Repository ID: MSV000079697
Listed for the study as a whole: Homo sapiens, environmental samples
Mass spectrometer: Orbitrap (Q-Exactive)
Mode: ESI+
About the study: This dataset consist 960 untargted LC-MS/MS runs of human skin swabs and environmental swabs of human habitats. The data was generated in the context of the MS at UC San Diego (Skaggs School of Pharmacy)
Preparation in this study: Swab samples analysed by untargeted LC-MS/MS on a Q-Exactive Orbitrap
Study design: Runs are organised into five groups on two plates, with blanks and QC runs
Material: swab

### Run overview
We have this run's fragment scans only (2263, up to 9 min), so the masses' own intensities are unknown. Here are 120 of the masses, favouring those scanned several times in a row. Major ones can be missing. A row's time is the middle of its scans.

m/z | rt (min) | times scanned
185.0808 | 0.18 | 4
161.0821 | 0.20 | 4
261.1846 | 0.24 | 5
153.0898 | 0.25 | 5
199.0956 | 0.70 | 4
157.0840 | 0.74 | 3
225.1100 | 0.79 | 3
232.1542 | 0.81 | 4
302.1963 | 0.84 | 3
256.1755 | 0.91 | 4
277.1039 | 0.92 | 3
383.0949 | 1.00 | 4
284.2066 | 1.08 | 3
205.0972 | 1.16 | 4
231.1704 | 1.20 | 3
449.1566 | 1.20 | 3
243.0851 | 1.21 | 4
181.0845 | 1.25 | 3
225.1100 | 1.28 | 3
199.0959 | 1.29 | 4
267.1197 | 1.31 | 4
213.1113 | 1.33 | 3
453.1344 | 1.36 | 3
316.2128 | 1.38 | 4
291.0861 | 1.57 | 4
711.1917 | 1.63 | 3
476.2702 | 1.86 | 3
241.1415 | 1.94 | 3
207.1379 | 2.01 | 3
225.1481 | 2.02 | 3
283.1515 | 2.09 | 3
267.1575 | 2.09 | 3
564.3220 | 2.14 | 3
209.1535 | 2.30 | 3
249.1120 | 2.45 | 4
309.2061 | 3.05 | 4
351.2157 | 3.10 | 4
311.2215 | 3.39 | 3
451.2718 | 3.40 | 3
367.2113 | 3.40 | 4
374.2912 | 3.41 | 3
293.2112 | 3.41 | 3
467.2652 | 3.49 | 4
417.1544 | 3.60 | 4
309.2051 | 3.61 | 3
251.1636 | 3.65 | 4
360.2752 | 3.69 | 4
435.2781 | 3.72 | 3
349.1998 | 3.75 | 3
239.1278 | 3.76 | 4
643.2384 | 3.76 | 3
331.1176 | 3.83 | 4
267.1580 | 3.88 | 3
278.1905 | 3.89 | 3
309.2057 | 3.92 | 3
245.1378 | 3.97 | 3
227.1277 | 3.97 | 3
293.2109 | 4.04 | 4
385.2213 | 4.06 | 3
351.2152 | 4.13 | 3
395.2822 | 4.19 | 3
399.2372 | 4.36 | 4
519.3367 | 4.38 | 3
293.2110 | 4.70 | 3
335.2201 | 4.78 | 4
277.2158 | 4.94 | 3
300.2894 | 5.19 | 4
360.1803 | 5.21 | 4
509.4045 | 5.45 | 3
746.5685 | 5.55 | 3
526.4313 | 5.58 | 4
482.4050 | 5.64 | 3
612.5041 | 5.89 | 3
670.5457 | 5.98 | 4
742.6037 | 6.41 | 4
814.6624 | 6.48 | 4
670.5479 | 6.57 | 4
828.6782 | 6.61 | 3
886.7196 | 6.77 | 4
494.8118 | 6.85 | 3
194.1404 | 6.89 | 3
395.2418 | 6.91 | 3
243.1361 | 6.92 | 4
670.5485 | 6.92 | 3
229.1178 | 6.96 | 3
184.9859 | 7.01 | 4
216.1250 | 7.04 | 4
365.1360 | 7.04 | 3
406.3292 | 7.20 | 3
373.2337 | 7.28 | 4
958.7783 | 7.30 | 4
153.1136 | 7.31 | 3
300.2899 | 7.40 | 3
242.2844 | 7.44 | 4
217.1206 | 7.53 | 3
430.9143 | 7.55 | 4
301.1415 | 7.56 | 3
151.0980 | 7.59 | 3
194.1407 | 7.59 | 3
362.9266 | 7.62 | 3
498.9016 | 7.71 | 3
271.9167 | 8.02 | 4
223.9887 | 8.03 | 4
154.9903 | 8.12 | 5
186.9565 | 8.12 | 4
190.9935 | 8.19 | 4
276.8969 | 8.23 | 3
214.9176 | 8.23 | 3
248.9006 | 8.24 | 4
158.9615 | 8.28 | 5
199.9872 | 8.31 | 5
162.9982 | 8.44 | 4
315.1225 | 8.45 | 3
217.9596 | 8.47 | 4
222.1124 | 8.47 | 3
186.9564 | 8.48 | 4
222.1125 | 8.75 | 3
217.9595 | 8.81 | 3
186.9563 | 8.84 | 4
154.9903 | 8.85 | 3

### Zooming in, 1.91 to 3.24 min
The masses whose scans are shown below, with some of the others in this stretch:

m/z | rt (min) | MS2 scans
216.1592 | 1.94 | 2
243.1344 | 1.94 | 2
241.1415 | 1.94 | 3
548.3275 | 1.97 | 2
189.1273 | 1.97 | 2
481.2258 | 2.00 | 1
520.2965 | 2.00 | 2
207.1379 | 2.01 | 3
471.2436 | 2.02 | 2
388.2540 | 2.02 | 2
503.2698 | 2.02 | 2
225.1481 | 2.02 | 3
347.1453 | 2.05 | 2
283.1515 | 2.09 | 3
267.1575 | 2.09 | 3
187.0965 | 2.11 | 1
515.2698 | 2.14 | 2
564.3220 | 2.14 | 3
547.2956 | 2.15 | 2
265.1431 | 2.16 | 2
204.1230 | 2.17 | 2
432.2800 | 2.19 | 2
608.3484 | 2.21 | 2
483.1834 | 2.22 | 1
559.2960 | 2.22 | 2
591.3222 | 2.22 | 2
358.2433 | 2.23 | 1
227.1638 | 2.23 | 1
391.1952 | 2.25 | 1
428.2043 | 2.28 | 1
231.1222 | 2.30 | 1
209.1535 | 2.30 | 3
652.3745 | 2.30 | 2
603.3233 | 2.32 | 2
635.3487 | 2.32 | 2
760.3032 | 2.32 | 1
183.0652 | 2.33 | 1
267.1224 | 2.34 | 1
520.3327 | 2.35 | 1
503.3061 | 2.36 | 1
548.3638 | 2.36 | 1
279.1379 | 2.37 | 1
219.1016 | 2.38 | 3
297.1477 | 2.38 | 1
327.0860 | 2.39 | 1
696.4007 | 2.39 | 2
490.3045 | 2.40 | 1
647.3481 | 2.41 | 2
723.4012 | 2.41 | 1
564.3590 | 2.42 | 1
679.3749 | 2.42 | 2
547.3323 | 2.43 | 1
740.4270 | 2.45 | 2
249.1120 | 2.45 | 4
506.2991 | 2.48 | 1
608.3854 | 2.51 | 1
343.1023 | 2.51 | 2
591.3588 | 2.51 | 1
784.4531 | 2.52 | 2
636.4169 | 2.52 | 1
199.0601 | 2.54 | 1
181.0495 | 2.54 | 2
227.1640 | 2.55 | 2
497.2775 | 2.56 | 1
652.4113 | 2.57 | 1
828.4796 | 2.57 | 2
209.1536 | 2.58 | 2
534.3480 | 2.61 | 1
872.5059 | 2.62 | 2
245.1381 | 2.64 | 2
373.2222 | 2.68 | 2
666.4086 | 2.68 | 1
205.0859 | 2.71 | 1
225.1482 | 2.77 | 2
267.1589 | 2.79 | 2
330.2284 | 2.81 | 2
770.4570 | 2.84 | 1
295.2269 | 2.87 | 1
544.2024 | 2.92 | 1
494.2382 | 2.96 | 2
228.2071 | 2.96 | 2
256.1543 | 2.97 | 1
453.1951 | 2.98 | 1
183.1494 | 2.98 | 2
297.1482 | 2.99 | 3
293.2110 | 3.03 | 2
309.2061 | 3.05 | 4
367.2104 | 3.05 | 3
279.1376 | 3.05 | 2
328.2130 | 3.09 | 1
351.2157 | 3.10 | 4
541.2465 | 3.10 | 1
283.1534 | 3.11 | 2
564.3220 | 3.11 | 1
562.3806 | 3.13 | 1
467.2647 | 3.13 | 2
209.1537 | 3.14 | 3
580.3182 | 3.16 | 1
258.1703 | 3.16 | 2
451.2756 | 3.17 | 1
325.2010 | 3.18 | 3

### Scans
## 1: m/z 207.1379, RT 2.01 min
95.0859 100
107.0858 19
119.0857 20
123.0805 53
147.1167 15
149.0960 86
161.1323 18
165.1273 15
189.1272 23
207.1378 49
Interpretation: The ion is C13H19O2+. Estimated probability 1.00.
Assigned peaks:
  m/z 95.0859 C7H11+
  m/z 107.0858 C8H11+
  m/z 119.0857 C9H11+ loss of C4H8O2
  m/z 123.0805 C8H11O+ loss of C5H8O
  m/z 147.1167 C11H15+ loss of C2H4O2
  m/z 149.0960 C10H13O+ loss of C3H6O
  m/z 161.1323 C12H17+ loss of CH2O2
  m/z 165.1273 C11H17O+ loss of C2H2O
  m/z 189.1272 C13H17O+ loss of H2O
  m/z 207.1378 C13H19O2+ (precursor)

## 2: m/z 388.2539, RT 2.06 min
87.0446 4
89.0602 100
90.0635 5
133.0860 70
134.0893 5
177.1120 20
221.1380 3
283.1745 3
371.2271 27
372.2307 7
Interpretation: Octaethylene glycol, OCCOCCOCCOCCOCCOCCOCCOCCO; C16H34O9, [M+NH4]+. No standard was run. Estimated probability 0.90. Class: Organooxygen compounds.
Assigned peaks:
  m/z 89.0602 C4H9O2+ from *CCOCCO
  m/z 133.0860 C6H13O3+ from *CCOCCOCCO
  m/z 177.1120 C8H17O4+ from *CCOCCOCCOCCO
  m/z 371.2271 C16H35O9+ loss of NH3
Chance of each structure for C16H34O9 [M+NH4]+:
  Octaethylene glycol, OCCOCCOCCOCCOCCOCCOCCOCCO (90%)
  not listed (10%)

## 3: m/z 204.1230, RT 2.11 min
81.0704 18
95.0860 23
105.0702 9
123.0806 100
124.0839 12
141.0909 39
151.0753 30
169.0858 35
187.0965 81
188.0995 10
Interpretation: The ion is C9H18NO4+. Estimated probability 1.00.
Assigned peaks:
  m/z 81.0704 C6H9+
  m/z 95.0860 C7H11+
  m/z 105.0702 C8H9+
  m/z 123.0806 C8H11O+
  m/z 141.0909 C8H13O2+ loss of CH5NO2
  m/z 151.0753 C9H11O2+ loss of 2 H2O + NH3
  m/z 169.0858 C9H13O3+ loss of H2O + NH3
  m/z 187.0965 C9H15O4+ loss of NH3

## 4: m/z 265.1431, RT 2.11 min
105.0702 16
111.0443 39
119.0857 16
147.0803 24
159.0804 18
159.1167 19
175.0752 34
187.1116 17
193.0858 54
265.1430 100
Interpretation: The ion is C15H21O4+. Estimated probability 1.00.
Assigned peaks:
  m/z 105.0702 C8H9+
  m/z 111.0443 C6H7O2+
  m/z 119.0857 C9H11+
  m/z 147.0803 C10H11O+
  m/z 159.0804 C11H11O+
  m/z 159.1167 C12H15+
  m/z 175.0752 C11H11O2+ loss of C4H10O2
  m/z 187.1116 C13H15O+ loss of C2H6O3
  m/z 193.0858 C11H13O3+ loss of C4H8O
  m/z 265.1430 C15H21O4+ (precursor)

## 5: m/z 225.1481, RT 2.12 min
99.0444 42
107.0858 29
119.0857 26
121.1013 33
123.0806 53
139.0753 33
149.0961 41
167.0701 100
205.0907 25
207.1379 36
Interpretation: The ion is C13H21O3+. Estimated probability 1.00.
Assigned peaks:
  m/z 99.0444 C5H7O2+
  m/z 107.0858 C8H11+
  m/z 119.0857 C9H11+
  m/z 121.1013 C9H13+
  m/z 123.0806 C8H11O+
  m/z 139.0753 C8H11O2+ loss of C5H10O
  m/z 149.0961 C10H13O+ loss of C3H8O2
  m/z 167.0701 C9H11O3+ loss of C4H10
  m/z 207.1379 C13H19O2+ loss of H2O

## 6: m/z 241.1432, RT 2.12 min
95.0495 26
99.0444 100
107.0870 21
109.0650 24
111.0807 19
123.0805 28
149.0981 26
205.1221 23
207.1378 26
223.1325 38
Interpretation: Ion C13H21O4+, likely [M+H]+ of C13H20O4; structure open. Estimated probability 0.84.
Assigned peaks:
  m/z 95.0495 C6H7O+
  m/z 99.0444 C5H7O2+
  m/z 109.0650 C7H9O+
  m/z 111.0807 C7H11O+
  m/z 123.0805 C8H11O+
  m/z 205.1221 C13H17O2+ loss of 2 H2O
  m/z 223.1325 C13H19O3+ loss of H2O

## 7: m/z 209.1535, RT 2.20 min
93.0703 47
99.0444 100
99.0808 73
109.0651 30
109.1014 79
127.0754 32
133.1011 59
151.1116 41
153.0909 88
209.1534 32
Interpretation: The ion is C13H21O2+. Estimated probability 1.00.
Assigned peaks:
  m/z 93.0703 C7H9+
  m/z 99.0444 C5H7O2+
  m/z 99.0808 C6H11O+
  m/z 109.0651 C7H9O+
  m/z 109.1014 C8H13+
  m/z 127.0754 C7H11O2+ loss of C6H10
  m/z 133.1011 C10H13+ loss of C3H8O2
  m/z 151.1116 C10H15O+ loss of C3H6O
  m/z 153.0909 C9H13O2+ loss of C4H8
  m/z 209.1534 C13H21O2+ (precursor)

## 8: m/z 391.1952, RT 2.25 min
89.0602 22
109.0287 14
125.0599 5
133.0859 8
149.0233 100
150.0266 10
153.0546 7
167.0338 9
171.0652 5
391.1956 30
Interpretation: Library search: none. Formula: undetermined. By mass alone: 125.0599 C7H9O2+, 109.0287 C6H5O2+, 89.0602 C4H9O2+. Commonly read as 89.0602 (polyethylene glycol unit), though other structures fit.

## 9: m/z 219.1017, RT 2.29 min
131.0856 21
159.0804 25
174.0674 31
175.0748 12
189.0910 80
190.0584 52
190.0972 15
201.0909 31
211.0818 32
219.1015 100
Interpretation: The ion is C13H15O3+. Estimated probability 1.00.
Assigned peaks:
  m/z 131.0856 C10H11+ loss of C3H4O3
  m/z 159.0804 C11H11O+ loss of C2H4O2
  m/z 174.0674 C11H10O2+•
  m/z 175.0748 C11H11O2+ loss of C2H4O
  m/z 189.0910 C12H13O2+ loss of CH2O
  m/z 201.0909 C13H13O2+ loss of H2O
  m/z 219.1015 C13H15O3+ (precursor)

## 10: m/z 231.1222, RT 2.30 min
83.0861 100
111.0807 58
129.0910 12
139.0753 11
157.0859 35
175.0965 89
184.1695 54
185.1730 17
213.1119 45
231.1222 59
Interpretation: Ion C11H19O5+, likely [M+H]+ of C11H18O5; structure open. Estimated probability 0.81.
Assigned peaks:
  m/z 83.0861 C6H11+
  m/z 111.0807 C7H11O+
  m/z 129.0910 C7H13O2+
  m/z 139.0753 C8H11O2+ loss of C3H8O3
  m/z 157.0859 C8H13O3+ loss of C3H6O2
  m/z 175.0965 C8H15O4+ loss of C3H4O
  m/z 213.1119 C11H17O4+ loss of H2O
  m/z 231.1222 C11H19O5+ (precursor)
Chance of each structure for C11H18O5 [M+H]+:
  8-(oxiran-2-ylmethoxy)-8-oxooctanoic acid, O=C(O)CCCCCCC(=O)OCC1CO1 (23%)
  not listed (77%)

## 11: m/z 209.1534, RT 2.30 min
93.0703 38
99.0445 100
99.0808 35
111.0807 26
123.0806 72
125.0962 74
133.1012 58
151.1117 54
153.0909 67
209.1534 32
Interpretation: The ion is C13H21O2+. Estimated probability 1.00.
Assigned peaks:
  m/z 93.0703 C7H9+
  m/z 99.0445 C5H7O2+
  m/z 99.0808 C6H11O+
  m/z 111.0807 C7H11O+ loss of C6H10O
  m/z 123.0806 C8H11O+ loss of C5H10O
  m/z 125.0962 C8H13O+ loss of C5H8O
  m/z 133.1012 C10H13+ loss of C3H8O2
  m/z 151.1117 C10H15O+ loss of C3H6O
  m/z 153.0909 C9H13O2+ loss of C4H8
  m/z 209.1534 C13H21O2+ (precursor)

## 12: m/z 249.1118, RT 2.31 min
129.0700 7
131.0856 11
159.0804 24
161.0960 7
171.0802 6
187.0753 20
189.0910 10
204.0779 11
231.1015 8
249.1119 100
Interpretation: The ion is C14H17O4+. Estimated probability 1.00.
Assigned peaks:
  m/z 129.0700 C10H9+
  m/z 131.0856 C10H11+
  m/z 159.0804 C11H11O+ loss of C3H6O3
  m/z 161.0960 C11H13O+ loss of C3H4O3
  m/z 171.0802 C12H11O+ loss of C2H6O3
  m/z 187.0753 C12H11O2+ loss of C2H6O2
  m/z 189.0910 C12H13O2+ loss of C2H4O2
  m/z 204.0779 C12H12O3+•
  m/z 231.1015 C14H15O3+ loss of H2O
  m/z 249.1119 C14H17O4+ (precursor)

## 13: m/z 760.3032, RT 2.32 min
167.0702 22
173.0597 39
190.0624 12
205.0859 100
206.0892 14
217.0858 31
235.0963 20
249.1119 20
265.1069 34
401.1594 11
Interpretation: [M+NH4]+, C34H46O18, COc1cc(C2OCC3C(c4cc(OC)c(OC5OC(CO)C(O)C(O)C5O)c(OC)c4)OCC23)cc(OC)c1OC1OC(CO)C(O)C(O)C1O, Eleutheroside E [level 2] No standard was run, so an isomer is possible.
Assigned peaks:
  m/z 167.0702 C9H11O3+
  m/z 173.0597 C11H9O2+
  m/z 190.0624 C11H10O3+•
  m/z 205.0859 C12H13O3+
  m/z 217.0858 C13H13O3+
  m/z 235.0963 C13H15O4+
  m/z 265.1069 C14H17O5+
  m/z 401.1594 C22H25O7+

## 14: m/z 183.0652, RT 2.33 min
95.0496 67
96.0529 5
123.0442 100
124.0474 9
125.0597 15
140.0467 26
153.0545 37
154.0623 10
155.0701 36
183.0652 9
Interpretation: Ion C9H11O4+, likely [M+H]+ of C9H10O4; structure open. Estimated probability 0.98.
Assigned peaks:
  m/z 95.0496 C6H7O+ loss of C3H4O3
  m/z 123.0442 C7H7O2+ loss of C2H4O2
  m/z 125.0597 C7H9O2+ loss of C2H2O2
  m/z 140.0467 C7H8O3+•
  m/z 153.0545 C8H9O3+ loss of CH2O
  m/z 154.0623 C8H10O3+•
  m/z 155.0701 C8H11O3+ loss of CO
  m/z 183.0652 C9H11O4+ (precursor)
Chance of each structure for C9H10O4 [M+H]+:
  Syringaldehyde, COc1cc(C=O)cc(OC)c1O (29%)
  5-hydroxy-2,4-dimethoxybenzaldehyde, COc1cc(OC)c(C=O)cc1O (3%)
  4-hydroxy-2,5-dimethoxybenzaldehyde, COc1cc(C=O)c(OC)cc1O (3%)
  not listed (65%)

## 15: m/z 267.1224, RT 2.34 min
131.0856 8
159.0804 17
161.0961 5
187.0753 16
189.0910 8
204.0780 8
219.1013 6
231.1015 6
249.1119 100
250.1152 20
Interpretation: Ion C14H19O5+, likely [M+H]+ of C14H18O5; structure open. Estimated probability 0.95.
Assigned peaks:
  m/z 131.0856 C10H11+
  m/z 159.0804 C11H11O+
  m/z 161.0961 C11H13O+
  m/z 187.0753 C12H11O2+
  m/z 189.0910 C12H13O2+ loss of C2H6O3
  m/z 219.1013 C13H15O3+ loss of CH4O2
  m/z 231.1015 C14H15O3+ loss of 2 H2O
  m/z 249.1119 C14H17O4+ loss of H2O

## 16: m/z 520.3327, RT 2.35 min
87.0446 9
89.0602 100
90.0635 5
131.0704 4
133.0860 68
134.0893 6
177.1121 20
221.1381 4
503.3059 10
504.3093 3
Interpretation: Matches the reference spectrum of undecaethylene glycol. Formula C22H46O12, ion [M+NH4]+, structure OCCOCCOCCOCCOCCOCCOCCOCCOCCOCCOCCO. (Organic oxygen compounds / Organooxygen compounds).
Assigned peaks:
  m/z 87.0446 C4H7O2+
  m/z 89.0602 C4H9O2+ from *CCOCCO
  m/z 131.0704 C6H11O3+
  m/z 133.0860 C6H13O3+ from *CCOCCOCCO
  m/z 177.1121 C8H17O4+ from *CCOCCOCCOCCO
  m/z 221.1381 C10H21O5+ from *CCOCCOCCOCCOCCO
  m/z 503.3059 C22H47O12+ loss of NH3

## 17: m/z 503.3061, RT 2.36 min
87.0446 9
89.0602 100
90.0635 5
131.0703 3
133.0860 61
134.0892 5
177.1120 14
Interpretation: Comes out with scan 16, and the two masses fit one molecule, C22H46O12, as [M+NH4]+ there and [M+H]+ here. C22H46O12, seen as [M+H]+. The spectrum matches undecaethylene glycol, OCCOCCOCCOCCOCCOCCOCCOCCOCCOCCOCCO (MSI level 2). (Organic oxygen compounds > Organooxygen compounds).
Assigned peaks:
  m/z 87.0446 C4H7O2+
  m/z 89.0602 C4H9O2+ from *CCOCCO
  m/z 131.0703 C6H11O3+
  m/z 133.0860 C6H13O3+ from *CCOCCOCCO
  m/z 177.1120 C8H17O4+ from *CCOCCOCCOCCO

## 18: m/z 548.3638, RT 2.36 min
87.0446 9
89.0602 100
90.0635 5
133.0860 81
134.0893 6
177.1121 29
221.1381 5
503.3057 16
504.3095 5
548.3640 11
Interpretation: Ion C24H54NO12+, likely [M+NH4]+ of C24H50O12; structure open. Estimated probability 0.93. Class: Organooxygen compounds.
Assigned peaks:
  m/z 87.0446 C4H7O2+
  m/z 89.0602 C4H9O2+
  m/z 133.0860 C6H13O3+
  m/z 177.1121 C8H17O4+
  m/z 221.1381 C10H21O5+
  m/z 503.3057 C22H47O12+ loss of C2H7N
  m/z 548.3640 C24H54NO12+ (precursor)
Chance of each structure for C24H50O12 [M+NH4]+:
  CCOCCOCCOCCOCCOCCOCCOCCOCCOCCOCCOCCO (in silico) (13%)
  not listed (87%)

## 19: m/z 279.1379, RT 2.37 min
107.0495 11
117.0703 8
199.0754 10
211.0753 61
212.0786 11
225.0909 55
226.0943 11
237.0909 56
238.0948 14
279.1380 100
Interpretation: The ion is C19H19O2+. Estimated probability 0.99.
Assigned peaks:
  m/z 107.0495 C7H7O+
  m/z 117.0703 C9H9+
  m/z 199.0754 C13H11O2+ loss of C6H8
  m/z 211.0753 C14H11O2+ loss of C5H8
  m/z 225.0909 C15H13O2+ loss of C4H6
  m/z 237.0909 C16H13O2+ loss of C3H6
  m/z 279.1380 C19H19O2+ (precursor)

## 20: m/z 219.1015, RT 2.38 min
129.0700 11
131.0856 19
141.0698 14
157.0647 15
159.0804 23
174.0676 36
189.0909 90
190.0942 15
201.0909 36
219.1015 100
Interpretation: The ion is C13H15O3+. May be an in-source fragment. Estimated probability 1.00.
Assigned peaks:
  m/z 129.0700 C10H9+ loss of C3H6O3
  m/z 131.0856 C10H11+ loss of C3H4O3
  m/z 141.0698 C11H9+ loss of C2H6O3
  m/z 157.0647 C11H9O+ loss of C2H6O2
  m/z 159.0804 C11H11O+ loss of C2H4O2
  m/z 174.0676 C11H10O2+•
  m/z 189.0909 C12H13O2+ loss of CH2O
  m/z 201.0909 C13H13O2+ loss of H2O
  m/z 219.1015 C13H15O3+ (precursor)

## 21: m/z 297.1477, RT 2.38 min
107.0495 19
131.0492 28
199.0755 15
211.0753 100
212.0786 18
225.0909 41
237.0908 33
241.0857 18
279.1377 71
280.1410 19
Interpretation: Ion C19H21O3+, likely [M+H]+ of C19H20O3; structure open. Estimated probability 0.98.
Assigned peaks:
  m/z 107.0495 C7H7O+
  m/z 131.0492 C9H7O+
  m/z 199.0755 C13H11O2+ loss of C6H10O
  m/z 211.0753 C14H11O2+ loss of C5H10O
  m/z 225.0909 C15H13O2+ loss of C4H8O
  m/z 237.0908 C16H13O2+ loss of C3H8O
  m/z 241.0857 C15H13O3+ loss of C4H8
  m/z 279.1377 C19H19O2+ loss of H2O
Chance of each structure for C19H20O3 [M+H]+:
  Acerogenin L, O=C1CCCCc2ccc(cc2)Oc2cc(ccc2O)CC1 (6%)
  Oc1ccc2cc1Oc1ccc(cc1)CCC(O)CCC=C2 (in silico) (4%)
  not listed (90%)

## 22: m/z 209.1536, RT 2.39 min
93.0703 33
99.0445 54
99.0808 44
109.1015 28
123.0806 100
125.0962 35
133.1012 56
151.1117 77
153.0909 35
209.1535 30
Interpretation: The ion is C13H21O2+. Estimated probability 1.00.
Assigned peaks:
  m/z 93.0703 C7H9+
  m/z 99.0445 C5H7O2+
  m/z 99.0808 C6H11O+
  m/z 109.1015 C8H13+
  m/z 123.0806 C8H11O+ loss of C5H10O
  m/z 125.0962 C8H13O+ loss of C5H8O
  m/z 133.1012 C10H13+ loss of C3H8O2
  m/z 151.1117 C10H15O+ loss of C3H6O
  m/z 153.0909 C9H13O2+ loss of C4H8
  m/z 209.1535 C13H21O2+ (precursor)

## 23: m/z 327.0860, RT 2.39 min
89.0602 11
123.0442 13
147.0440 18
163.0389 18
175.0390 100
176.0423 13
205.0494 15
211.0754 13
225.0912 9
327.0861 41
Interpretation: The ion is C18H15O6+. Estimated probability 0.99.
Assigned peaks:
  m/z 123.0442 C7H7O2+
  m/z 147.0440 C9H7O2+
  m/z 163.0389 C9H7O3+
  m/z 175.0390 C10H7O3+
  m/z 205.0494 C11H9O4+
  m/z 211.0754 C14H11O2+
  m/z 225.0912 C15H13O2+
  m/z 327.0861 C18H15O6+ (precursor)

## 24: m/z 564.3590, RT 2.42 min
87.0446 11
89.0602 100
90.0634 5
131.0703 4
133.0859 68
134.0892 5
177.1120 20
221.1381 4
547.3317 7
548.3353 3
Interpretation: [M+NH4]+, C24H50O13, C(COCCO)OCCOCCOCCOCCOCCOCCOCCOCCOCCOCCO, dodecaethylene glycol [level 2].
Assigned peaks:
  m/z 87.0446 C4H7O2+
  m/z 89.0602 C4H9O2+ from *CCOCCO
  m/z 131.0703 C6H11O3+
  m/z 133.0859 C6H13O3+ from *CCOCCOCCO
  m/z 177.1120 C8H17O4+ from *CCOCCOCCOCCO
  m/z 221.1381 C10H21O5+ from *CCOCCOCCOCCOCCO
  m/z 547.3317 C24H51O13+ loss of NH3

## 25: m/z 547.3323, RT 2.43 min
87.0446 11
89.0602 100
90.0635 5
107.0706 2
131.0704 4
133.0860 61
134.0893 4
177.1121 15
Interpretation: Elutes with scan 24, and together they fit one molecule, C24H50O13, as [M+NH4]+ there and [M+H]+ here. Likely dodecaethylene glycol, OCCOCCOCCOCCOCCOCCOCCOCCOCCOCCOCCOCCO (C24H50O13, [M+H]+). Estimated probability 0.84.
Assigned peaks:
  m/z 87.0446 C4H7O2+
  m/z 89.0602 C4H9O2+ from *CCOCCO
  m/z 133.0860 C6H13O3+ from *CCOCCOCCO
  m/z 177.1121 C8H17O4+ from *CCOCCOCCOCCO
Chance of each structure for C24H50O13 [M+H]+:
  dodecaethylene glycol, OCCOCCOCCOCCOCCOCCOCCOCCOCCOCCOCCOCCO (84%)
  not listed (16%)

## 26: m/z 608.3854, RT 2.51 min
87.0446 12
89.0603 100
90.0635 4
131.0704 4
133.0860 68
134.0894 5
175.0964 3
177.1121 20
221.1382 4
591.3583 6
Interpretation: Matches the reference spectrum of HO-PEG13-OH. Formula C26H54O14, ion [M+NH4]+, structure OCCOCCOCCOCCOCCOCCOCCOCCOCCOCCOCCOCCOCCO.
Assigned peaks:
  m/z 87.0446 C4H7O2+
  m/z 89.0603 C4H9O2+ from *CCOCCO
  m/z 133.0860 C6H13O3+ from *CCOCCOCCO
  m/z 177.1121 C8H17O4+ from *CCOCCOCCOCCO
  m/z 221.1382 C10H21O5+ from *CCOCCOCCOCCOCCO

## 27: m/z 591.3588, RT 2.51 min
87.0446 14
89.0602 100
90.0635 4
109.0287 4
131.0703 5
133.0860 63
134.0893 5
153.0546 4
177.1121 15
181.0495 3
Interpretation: Comes out with scan 26, and the two masses fit one molecule, C26H54O14, as [M+NH4]+ there and [M+H]+ here. Formula C26H54O14, ion [M+H]+. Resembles HO-PEG13-OH (OCCOCCOCCOCCOCCOCCOCCOCCOCCOCCOCCOCCOCCO) but not peak for peak; possibly an isomer.
Assigned peaks:
  m/z 87.0446 C4H7O2+
  m/z 89.0602 C4H9O2+
  m/z 131.0703 C6H11O3+
  m/z 133.0860 C6H13O3+
  m/z 177.1121 C8H17O4+

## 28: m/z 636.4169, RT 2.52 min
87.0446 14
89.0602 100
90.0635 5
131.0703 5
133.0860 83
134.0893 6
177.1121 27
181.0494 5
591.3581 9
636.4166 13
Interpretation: Ion C28H62NO14+, likely [M+NH4]+ of C28H58O14; structure open. Estimated probability 0.93. Class: Organooxygen compounds.
Assigned peaks:
  m/z 87.0446 C4H7O2+
  m/z 89.0602 C4H9O2+
  m/z 131.0703 C6H11O3+
  m/z 133.0860 C6H13O3+
  m/z 177.1121 C8H17O4+
  m/z 181.0494 C9H9O4+
  m/z 591.3581 C26H55O14+ loss of C2H7N
  m/z 636.4166 C28H62NO14+ (precursor)
Chance of each structure for C28H58O14 [M+NH4]+:
  CCOCCOCCOCCOCCOCCOCCOCCOCCOCCOCCOCCOCCOCCO (19%)
  OCCOCCOCCOCCOCCOCCOCCCCOCCOCCOCCOCCOCCOCCO (in silico) (13%)
  not listed (68%)

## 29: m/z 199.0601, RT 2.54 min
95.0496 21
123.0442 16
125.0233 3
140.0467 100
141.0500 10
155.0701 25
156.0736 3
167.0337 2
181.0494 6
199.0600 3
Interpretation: [M+H]+ of Syringic acid (C9H10O5); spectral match. COc1cc(C(=O)O)cc(OC)c1O.
Assigned peaks:
  m/z 95.0496 C6H7O+
  m/z 123.0442 C7H7O2+ loss of C2H4O3
  m/z 125.0233 C6H5O3+ loss of C3H6O2
  m/z 140.0467 C7H8O3+•
  m/z 155.0701 C8H11O3+ loss of CO2
  m/z 167.0337 C8H7O4+ loss of CH4O
  m/z 181.0494 C9H9O4+ loss of H2O
  m/z 199.0600 C9H11O5+ (precursor)

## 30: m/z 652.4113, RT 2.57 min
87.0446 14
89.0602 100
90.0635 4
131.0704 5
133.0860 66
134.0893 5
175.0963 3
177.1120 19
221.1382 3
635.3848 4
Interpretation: [M+NH4]+ of C28H58O15. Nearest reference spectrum HO-PEG14-OH, OCCOCCOCCOCCOCCOCCOCCOCCOCCOCCOCCOCCOCCOCCO; the fit is partial, so an isomer is as likely.
Assigned peaks:
  m/z 87.0446 C4H7O2+
  m/z 89.0602 C4H9O2+
  m/z 131.0704 C6H11O3+
  m/z 133.0860 C6H13O3+
  m/z 175.0963 C8H15O4+
  m/z 177.1120 C8H17O4+
  m/z 221.1382 C10H21O5+
  m/z 635.3848 C28H59O15+ loss of NH3

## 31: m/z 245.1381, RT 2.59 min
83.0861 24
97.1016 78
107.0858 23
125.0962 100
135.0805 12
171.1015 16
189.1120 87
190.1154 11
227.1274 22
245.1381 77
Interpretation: The ion is C12H21O5+. Estimated probability 0.99.
Assigned peaks:
  m/z 83.0861 C6H11+
  m/z 97.1016 C7H13+
  m/z 107.0858 C8H11+
  m/z 125.0962 C8H13O+
  m/z 135.0805 C9H11O+
  m/z 171.1015 C9H15O3+ loss of C3H6O2
  m/z 189.1120 C9H17O4+ loss of C3H4O
  m/z 227.1274 C12H19O4+ loss of H2O
  m/z 245.1381 C12H21O5+ (precursor)

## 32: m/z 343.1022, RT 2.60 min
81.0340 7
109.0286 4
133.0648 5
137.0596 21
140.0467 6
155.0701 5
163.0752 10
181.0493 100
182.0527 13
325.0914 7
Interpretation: The ion is C15H19O9+. Estimated probability 1.00.
Assigned peaks:
  m/z 81.0340 C5H5O+
  m/z 109.0286 C6H5O2+
  m/z 133.0648 C9H9O+
  m/z 137.0596 C8H9O2+
  m/z 155.0701 C8H11O3+
  m/z 163.0752 C10H11O2+
  m/z 181.0493 C9H9O4+
  m/z 325.0914 C15H17O8+ loss of H2O

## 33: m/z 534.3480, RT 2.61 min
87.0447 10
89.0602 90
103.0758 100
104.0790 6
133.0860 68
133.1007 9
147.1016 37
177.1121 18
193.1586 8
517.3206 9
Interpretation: Ion C23H52NO12+, likely [M+NH4]+ of C23H48O12; structure open. Estimated probability 1.00. Class: Organooxygen compounds.
Assigned peaks:
  m/z 87.0447 C4H7O2+
  m/z 89.0602 C4H9O2+
  m/z 103.0758 C5H11O2+
  m/z 133.0860 C6H13O3+
  m/z 133.1007 C10H13+
  m/z 147.1016 C7H15O3+
  m/z 177.1121 C8H17O4+
  m/z 193.1586 C13H21O+
  m/z 517.3206 C23H49O12+ loss of NH3
Chance of each structure for C23H48O12 [M+NH4]+:
  COCCOCCOCCOCCOCCOCCOCCOCCOCCOCCOCCO (47%)
  not listed (53%)

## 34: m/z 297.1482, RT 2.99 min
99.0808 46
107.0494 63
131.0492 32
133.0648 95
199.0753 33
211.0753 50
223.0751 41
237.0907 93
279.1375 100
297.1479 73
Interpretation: The ion is C19H21O3+. Estimated probability 0.98.
Assigned peaks:
  m/z 99.0808 C6H11O+
  m/z 107.0494 C7H7O+
  m/z 131.0492 C9H7O+
  m/z 133.0648 C9H9O+
  m/z 199.0753 C13H11O2+ loss of C6H10O
  m/z 211.0753 C14H11O2+ loss of C5H10O
  m/z 223.0751 C15H11O2+ loss of C4H10O
  m/z 237.0907 C16H13O2+ loss of C3H8O
  m/z 279.1375 C19H19O2+ loss of H2O
  m/z 297.1479 C19H21O3+ (precursor)

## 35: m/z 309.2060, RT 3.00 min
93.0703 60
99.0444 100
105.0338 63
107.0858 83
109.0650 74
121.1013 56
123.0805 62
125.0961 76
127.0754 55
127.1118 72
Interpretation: The ion is C18H29O4+. Estimated probability 1.00.
Assigned peaks:
  m/z 93.0703 C7H9+
  m/z 99.0444 C5H7O2+
  m/z 105.0338 C7H5O+
  m/z 107.0858 C8H11+
  m/z 109.0650 C7H9O+
  m/z 121.1013 C9H13+
  m/z 123.0805 C8H11O+
  m/z 125.0961 C8H13O+
  m/z 127.0754 C7H11O2+
  m/z 127.1118 C8H15O+

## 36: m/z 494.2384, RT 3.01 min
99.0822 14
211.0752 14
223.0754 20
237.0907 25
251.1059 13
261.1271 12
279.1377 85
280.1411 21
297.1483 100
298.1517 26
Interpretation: Ion C25H36NO9+, likely [M+NH4]+ of C25H32O9; structure open. Estimated probability 1.00.
Assigned peaks:
  m/z 211.0752 C14H11O2+
  m/z 223.0754 C15H11O2+
  m/z 237.0907 C16H13O2+
  m/z 251.1059 C17H15O2+
  m/z 261.1271 C19H17O+
  m/z 297.1483 C19H21O3+

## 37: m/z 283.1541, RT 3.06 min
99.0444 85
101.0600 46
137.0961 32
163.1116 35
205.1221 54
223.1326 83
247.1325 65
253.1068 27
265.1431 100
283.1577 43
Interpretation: The ion is C15H23O5+. Estimated probability 1.00.
Assigned peaks:
  m/z 99.0444 C5H7O2+
  m/z 101.0600 C5H9O2+
  m/z 137.0961 C9H13O+
  m/z 163.1116 C11H15O+
  m/z 205.1221 C13H17O2+ loss of C2H6O3
  m/z 223.1326 C13H19O3+ loss of C2H4O2
  m/z 247.1325 C15H19O3+ loss of 2 H2O
  m/z 253.1068 C13H17O5+ loss of C2H6
  m/z 265.1431 C15H21O4+ loss of H2O
  m/z 283.1577 C15H23O5+ (precursor)

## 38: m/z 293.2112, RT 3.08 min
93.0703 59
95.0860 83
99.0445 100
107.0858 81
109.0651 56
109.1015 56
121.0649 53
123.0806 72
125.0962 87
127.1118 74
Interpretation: The ion is C18H29O3+. Estimated probability 1.00.
Assigned peaks:
  m/z 93.0703 C7H9+
  m/z 95.0860 C7H11+
  m/z 99.0445 C5H7O2+
  m/z 107.0858 C8H11+
  m/z 109.0651 C7H9O+
  m/z 109.1015 C8H13+
  m/z 121.0649 C8H9O+
  m/z 123.0806 C8H11O+
  m/z 125.0962 C8H13O+
  m/z 127.1118 C8H15O+

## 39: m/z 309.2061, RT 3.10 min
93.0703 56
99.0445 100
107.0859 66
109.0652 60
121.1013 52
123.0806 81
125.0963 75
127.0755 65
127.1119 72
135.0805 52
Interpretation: The ion is C18H29O4+. Estimated probability 1.00.
Assigned peaks:
  m/z 93.0703 C7H9+
  m/z 99.0445 C5H7O2+
  m/z 107.0859 C8H11+
  m/z 109.0652 C7H9O+
  m/z 121.1013 C9H13+
  m/z 123.0806 C8H11O+
  m/z 125.0963 C8H13O+
  m/z 127.0755 C7H11O2+
  m/z 127.1119 C8H15O+
  m/z 135.0805 C9H11O+

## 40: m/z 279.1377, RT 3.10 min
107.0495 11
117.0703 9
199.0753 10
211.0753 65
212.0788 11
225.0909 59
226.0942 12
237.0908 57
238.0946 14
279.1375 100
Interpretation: The ion is C19H19O2+. Estimated probability 0.96.
Assigned peaks:
  m/z 107.0495 C7H7O+
  m/z 117.0703 C9H9+
  m/z 199.0753 C13H11O2+ loss of C6H8
  m/z 211.0753 C14H11O2+ loss of C5H8
  m/z 225.0909 C15H13O2+ loss of C4H6
  m/z 237.0908 C16H13O2+ loss of C3H6
  m/z 279.1375 C19H19O2+ (precursor)

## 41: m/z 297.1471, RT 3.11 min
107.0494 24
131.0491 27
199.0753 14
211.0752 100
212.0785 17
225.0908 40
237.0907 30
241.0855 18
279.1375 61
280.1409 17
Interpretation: Ion C19H21O3+, likely [M+H]+ of C19H20O3; structure open. Estimated probability 0.98.
Assigned peaks:
  m/z 107.0494 C7H7O+
  m/z 131.0491 C9H7O+
  m/z 199.0753 C13H11O2+ loss of C6H10O
  m/z 211.0752 C14H11O2+ loss of C5H10O
  m/z 225.0908 C15H13O2+ loss of C4H8O
  m/z 237.0907 C16H13O2+ loss of C3H8O
  m/z 241.0855 C15H13O3+ loss of C4H8
  m/z 279.1375 C19H19O2+ loss of H2O
Chance of each structure for C19H20O3 [M+H]+:
  Acerogenin L, O=C1CCCCc2ccc(cc2)Oc2cc(ccc2O)CC1 (6%)
  Oc1ccc2cc1Oc1ccc(cc1)CCC(O)CCC=C2 (in silico) (4%)
  not listed (90%)

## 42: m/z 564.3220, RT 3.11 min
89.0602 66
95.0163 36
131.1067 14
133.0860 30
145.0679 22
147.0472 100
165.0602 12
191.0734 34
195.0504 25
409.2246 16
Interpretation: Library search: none. Formula candidates: C27H50NO9S+ 0.12. By mass alone: 133.0860 C6H13O3+, 89.0602 C4H9O2+. Commonly read as 133.0860 (polyethylene glycol unit), 89.0602 (polyethylene glycol unit), though other structures fit.

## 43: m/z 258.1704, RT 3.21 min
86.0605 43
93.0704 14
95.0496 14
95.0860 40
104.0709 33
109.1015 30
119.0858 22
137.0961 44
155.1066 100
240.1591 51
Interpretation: The ion is C13H24NO4+. Estimated probability 0.99.
Assigned peaks:
  m/z 86.0605 C4H8NO+
  m/z 93.0704 C7H9+
  m/z 95.0496 C6H7O+
  m/z 95.0860 C7H11+
  m/z 104.0709 C4H10NO2+
  m/z 109.1015 C8H13+
  m/z 119.0858 C9H11+
  m/z 137.0961 C9H13O+
  m/z 155.1066 C9H15O2+
  m/z 240.1591 C13H22NO3+ loss of H2O

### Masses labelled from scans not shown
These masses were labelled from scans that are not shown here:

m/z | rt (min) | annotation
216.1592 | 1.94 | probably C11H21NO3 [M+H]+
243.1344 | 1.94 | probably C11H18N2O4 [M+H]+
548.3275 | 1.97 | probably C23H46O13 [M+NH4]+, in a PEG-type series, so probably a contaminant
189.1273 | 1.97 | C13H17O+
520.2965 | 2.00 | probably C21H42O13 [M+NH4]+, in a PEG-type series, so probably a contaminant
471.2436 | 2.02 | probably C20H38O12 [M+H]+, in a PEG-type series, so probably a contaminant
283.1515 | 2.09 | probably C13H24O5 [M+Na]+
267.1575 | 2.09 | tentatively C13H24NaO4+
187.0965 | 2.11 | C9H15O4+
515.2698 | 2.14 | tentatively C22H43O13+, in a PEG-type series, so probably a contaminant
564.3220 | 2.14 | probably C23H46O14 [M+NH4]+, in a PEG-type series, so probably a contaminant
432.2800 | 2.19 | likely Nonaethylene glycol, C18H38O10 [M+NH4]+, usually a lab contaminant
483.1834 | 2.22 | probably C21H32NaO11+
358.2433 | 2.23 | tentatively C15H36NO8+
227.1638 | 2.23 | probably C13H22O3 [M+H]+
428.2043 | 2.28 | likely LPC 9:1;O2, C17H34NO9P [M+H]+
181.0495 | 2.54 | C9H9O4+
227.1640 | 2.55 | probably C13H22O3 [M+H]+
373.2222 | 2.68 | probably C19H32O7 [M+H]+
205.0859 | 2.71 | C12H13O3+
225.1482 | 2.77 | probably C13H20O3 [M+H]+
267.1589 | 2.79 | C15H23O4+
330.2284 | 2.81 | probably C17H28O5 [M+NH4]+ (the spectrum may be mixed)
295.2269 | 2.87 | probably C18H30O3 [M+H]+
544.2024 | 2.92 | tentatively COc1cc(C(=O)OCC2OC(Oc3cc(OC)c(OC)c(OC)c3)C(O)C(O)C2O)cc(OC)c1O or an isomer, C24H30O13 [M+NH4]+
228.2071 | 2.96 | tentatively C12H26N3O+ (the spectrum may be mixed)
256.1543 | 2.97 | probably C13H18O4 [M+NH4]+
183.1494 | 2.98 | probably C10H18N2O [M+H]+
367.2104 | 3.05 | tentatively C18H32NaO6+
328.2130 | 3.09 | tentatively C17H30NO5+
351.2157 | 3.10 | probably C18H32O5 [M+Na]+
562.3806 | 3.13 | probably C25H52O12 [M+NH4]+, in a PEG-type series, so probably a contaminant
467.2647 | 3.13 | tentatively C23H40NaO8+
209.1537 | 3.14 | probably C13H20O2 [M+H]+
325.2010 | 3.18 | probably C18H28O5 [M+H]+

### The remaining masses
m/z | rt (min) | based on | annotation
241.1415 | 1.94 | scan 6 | probably C13H20O4 [M+H]+
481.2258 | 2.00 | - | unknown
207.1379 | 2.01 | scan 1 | C13H19O2+
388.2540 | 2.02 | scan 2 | Octaethylene glycol, C16H34O9 [M+NH4]+, usually a lab contaminant
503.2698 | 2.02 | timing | probably [M+H]+ of the molecule that gives 520.2965 (C21H42O13), in a PEG-type series, so probably a contaminant
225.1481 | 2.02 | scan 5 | C13H21O3+
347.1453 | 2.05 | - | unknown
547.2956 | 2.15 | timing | probably [M+H]+ of the molecule that gives 564.3220 (C23H46O14), in a PEG-type series, so probably a contaminant
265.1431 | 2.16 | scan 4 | C15H21O4+
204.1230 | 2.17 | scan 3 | C9H18NO4+
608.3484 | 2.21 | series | likely a PEG-type polymer or detergent, one of a series 44.026 Da apart in neutral mass
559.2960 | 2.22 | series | likely a PEG-type polymer or detergent, one of a series 44.026 Da apart in neutral mass
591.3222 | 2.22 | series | likely a PEG-type polymer or detergent, one of a series 44.026 Da apart in neutral mass
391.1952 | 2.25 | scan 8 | unknown
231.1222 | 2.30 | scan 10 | probably C11H18O5 [M+H]+
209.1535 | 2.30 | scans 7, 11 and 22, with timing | probably [M+H-H2O]+ of the molecule that gives 227.1638 (C13H22O3)
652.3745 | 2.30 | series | likely a PEG-type polymer or detergent, one of a series 44.026 Da apart in neutral mass
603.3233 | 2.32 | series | likely a PEG-type polymer or detergent, one of a series 44.026 Da apart in neutral mass
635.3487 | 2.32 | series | likely a PEG-type polymer or detergent, one of a series 44.026 Da apart in neutral mass
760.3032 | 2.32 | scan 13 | putatively Eleutheroside E or an isomer, C34H46O18 [M+NH4]+
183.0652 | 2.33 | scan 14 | probably C9H10O4 [M+H]+
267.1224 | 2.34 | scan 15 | probably C14H18O5 [M+H]+
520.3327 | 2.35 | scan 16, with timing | probably [M+NH4]+ of the molecule that gives 503.3061 (putatively undecaethylene glycol), usually a lab contaminant
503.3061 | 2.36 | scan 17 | putatively undecaethylene glycol, C22H46O12 [M+H]+, usually a lab contaminant
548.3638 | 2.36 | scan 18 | probably C24H50O12 [M+NH4]+, in a PEG-type series, so probably a contaminant
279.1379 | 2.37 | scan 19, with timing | probably [M+H-H2O]+ of the molecule that gives 297.1477 (C19H20O3)
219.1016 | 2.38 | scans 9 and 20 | C13H15O3+
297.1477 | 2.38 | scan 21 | probably C19H20O3 [M+H]+
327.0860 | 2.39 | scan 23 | C18H15O6+
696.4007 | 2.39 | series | likely a PEG-type polymer or detergent, one of a series 44.026 Da apart in neutral mass
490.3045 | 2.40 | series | likely a PEG-type polymer or detergent, one of a series 44.026 Da apart in neutral mass
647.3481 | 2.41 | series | likely a PEG-type polymer or detergent, one of a series 44.026 Da apart in neutral mass
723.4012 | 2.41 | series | likely a PEG-type polymer or detergent, one of a series 44.026 Da apart in neutral mass
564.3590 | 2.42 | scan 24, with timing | probably [M+NH4]+ of the molecule that gives 547.3323 (likely dodecaethylene glycol), usually a lab contaminant
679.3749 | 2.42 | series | likely a PEG-type polymer or detergent, one of a series 44.026 Da apart in neutral mass
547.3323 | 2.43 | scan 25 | likely dodecaethylene glycol, C24H50O13 [M+H]+, usually a lab contaminant
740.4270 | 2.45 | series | likely a PEG-type polymer or detergent, one of a series 44.026 Da apart in neutral mass
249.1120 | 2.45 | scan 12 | C14H17O4+
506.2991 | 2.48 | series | likely a PEG-type polymer or detergent, one of a series 44.026 Da apart in neutral mass
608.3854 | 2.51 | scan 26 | putatively HO-PEG13-OH, C26H54O14 [M+NH4]+, usually a lab contaminant
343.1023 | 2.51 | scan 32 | C15H19O9+
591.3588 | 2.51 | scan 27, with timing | probably [M+H]+ of the molecule that gives 608.3854 (putatively HO-PEG13-OH), usually a lab contaminant
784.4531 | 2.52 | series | likely a PEG-type polymer or detergent, one of a series 44.026 Da apart in neutral mass
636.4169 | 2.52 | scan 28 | probably C28H58O14 [M+NH4]+, in a PEG-type series, so probably a contaminant
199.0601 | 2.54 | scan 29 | putatively Syringic acid, C9H10O5 [M+H]+
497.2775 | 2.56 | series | likely a PEG-type polymer or detergent, one of a series 44.026 Da apart in neutral mass
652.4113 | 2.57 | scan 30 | tentatively HO-PEG14-OH or an isomer, C28H58O15 [M+NH4]+, usually a lab contaminant
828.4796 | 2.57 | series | likely a PEG-type polymer or detergent, one of a series 44.026 Da apart in neutral mass
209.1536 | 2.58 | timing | probably [M+H-H2O]+ of the molecule that gives 227.1640 (C13H22O3)
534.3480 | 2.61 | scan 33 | probably C23H48O12 [M+NH4]+
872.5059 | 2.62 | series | likely a PEG-type polymer or detergent, one of a series 44.026 Da apart in neutral mass
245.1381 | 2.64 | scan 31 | C12H21O5+
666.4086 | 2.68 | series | likely a PEG-type polymer or detergent, one of a series 44.026 Da apart in neutral mass
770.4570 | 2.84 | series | likely a PEG-type polymer or detergent, one of a series 44.026 Da apart in neutral mass
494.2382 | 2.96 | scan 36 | probably C25H32O9 [M+NH4]+
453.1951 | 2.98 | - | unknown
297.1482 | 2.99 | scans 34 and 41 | probably C19H20O3 [M+H]+
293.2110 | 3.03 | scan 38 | C18H29O3+
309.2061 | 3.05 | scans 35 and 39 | C18H29O4+
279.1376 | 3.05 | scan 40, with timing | probably [M+H-H2O]+ of the molecule that gives 297.1482 (C19H20O3)
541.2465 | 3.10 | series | likely a PEG-type polymer or detergent, one of a series 44.026 Da apart in neutral mass
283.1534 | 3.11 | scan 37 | C15H23O5+
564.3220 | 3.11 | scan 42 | unknown
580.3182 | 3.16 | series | likely a PEG-type polymer or detergent, one of a series 44.026 Da apart in neutral mass
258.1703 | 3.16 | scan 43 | C13H24NO4+
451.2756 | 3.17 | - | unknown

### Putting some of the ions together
- At 2.00 min, 2 masses probably come from one molecule, C21H42O13, in a PEG-type series, so probably a contaminant: 520.2965 [M+NH4]+ and 503.2698 [M+H]+.
- At 2.14 min, 2 masses probably come from one molecule, C23H46O14, in a PEG-type series, so probably a contaminant: 564.3220 [M+NH4]+ and 547.2956 [M+H]+.
- At 2.23 min, 2 masses probably come from one molecule, C13H22O3: 227.1638 [M+H]+ and 209.1535 [M+H-H2O]+.
- At 2.36 min, 2 masses probably come from one molecule, putatively undecaethylene glycol (C22H46O12), usually a lab contaminant: 503.3061 [M+H]+ and 520.3327 [M+NH4]+.
- At 2.38 min, 2 masses probably come from one molecule, C19H20O3: 297.1477 [M+H]+ and 279.1379 [M+H-H2O]+.
- At 2.43 min, 2 masses probably come from one molecule, likely dodecaethylene glycol (C24H50O13), usually a lab contaminant: 547.3323 [M+H]+ and 564.3590 [M+NH4]+.
- At 2.51 min, 2 masses probably come from one molecule, putatively HO-PEG13-OH (C26H54O14), usually a lab contaminant: 608.3854 [M+NH4]+ and 591.3588 [M+H]+.
- At 2.55 min, 2 masses probably come from one molecule, C13H22O3: 227.1640 [M+H]+ and 209.1536 [M+H-H2O]+.
- At 2.99 min, 2 masses probably come from one molecule, C19H20O3: 297.1482 [M+H]+ and 279.1376 [M+H-H2O]+.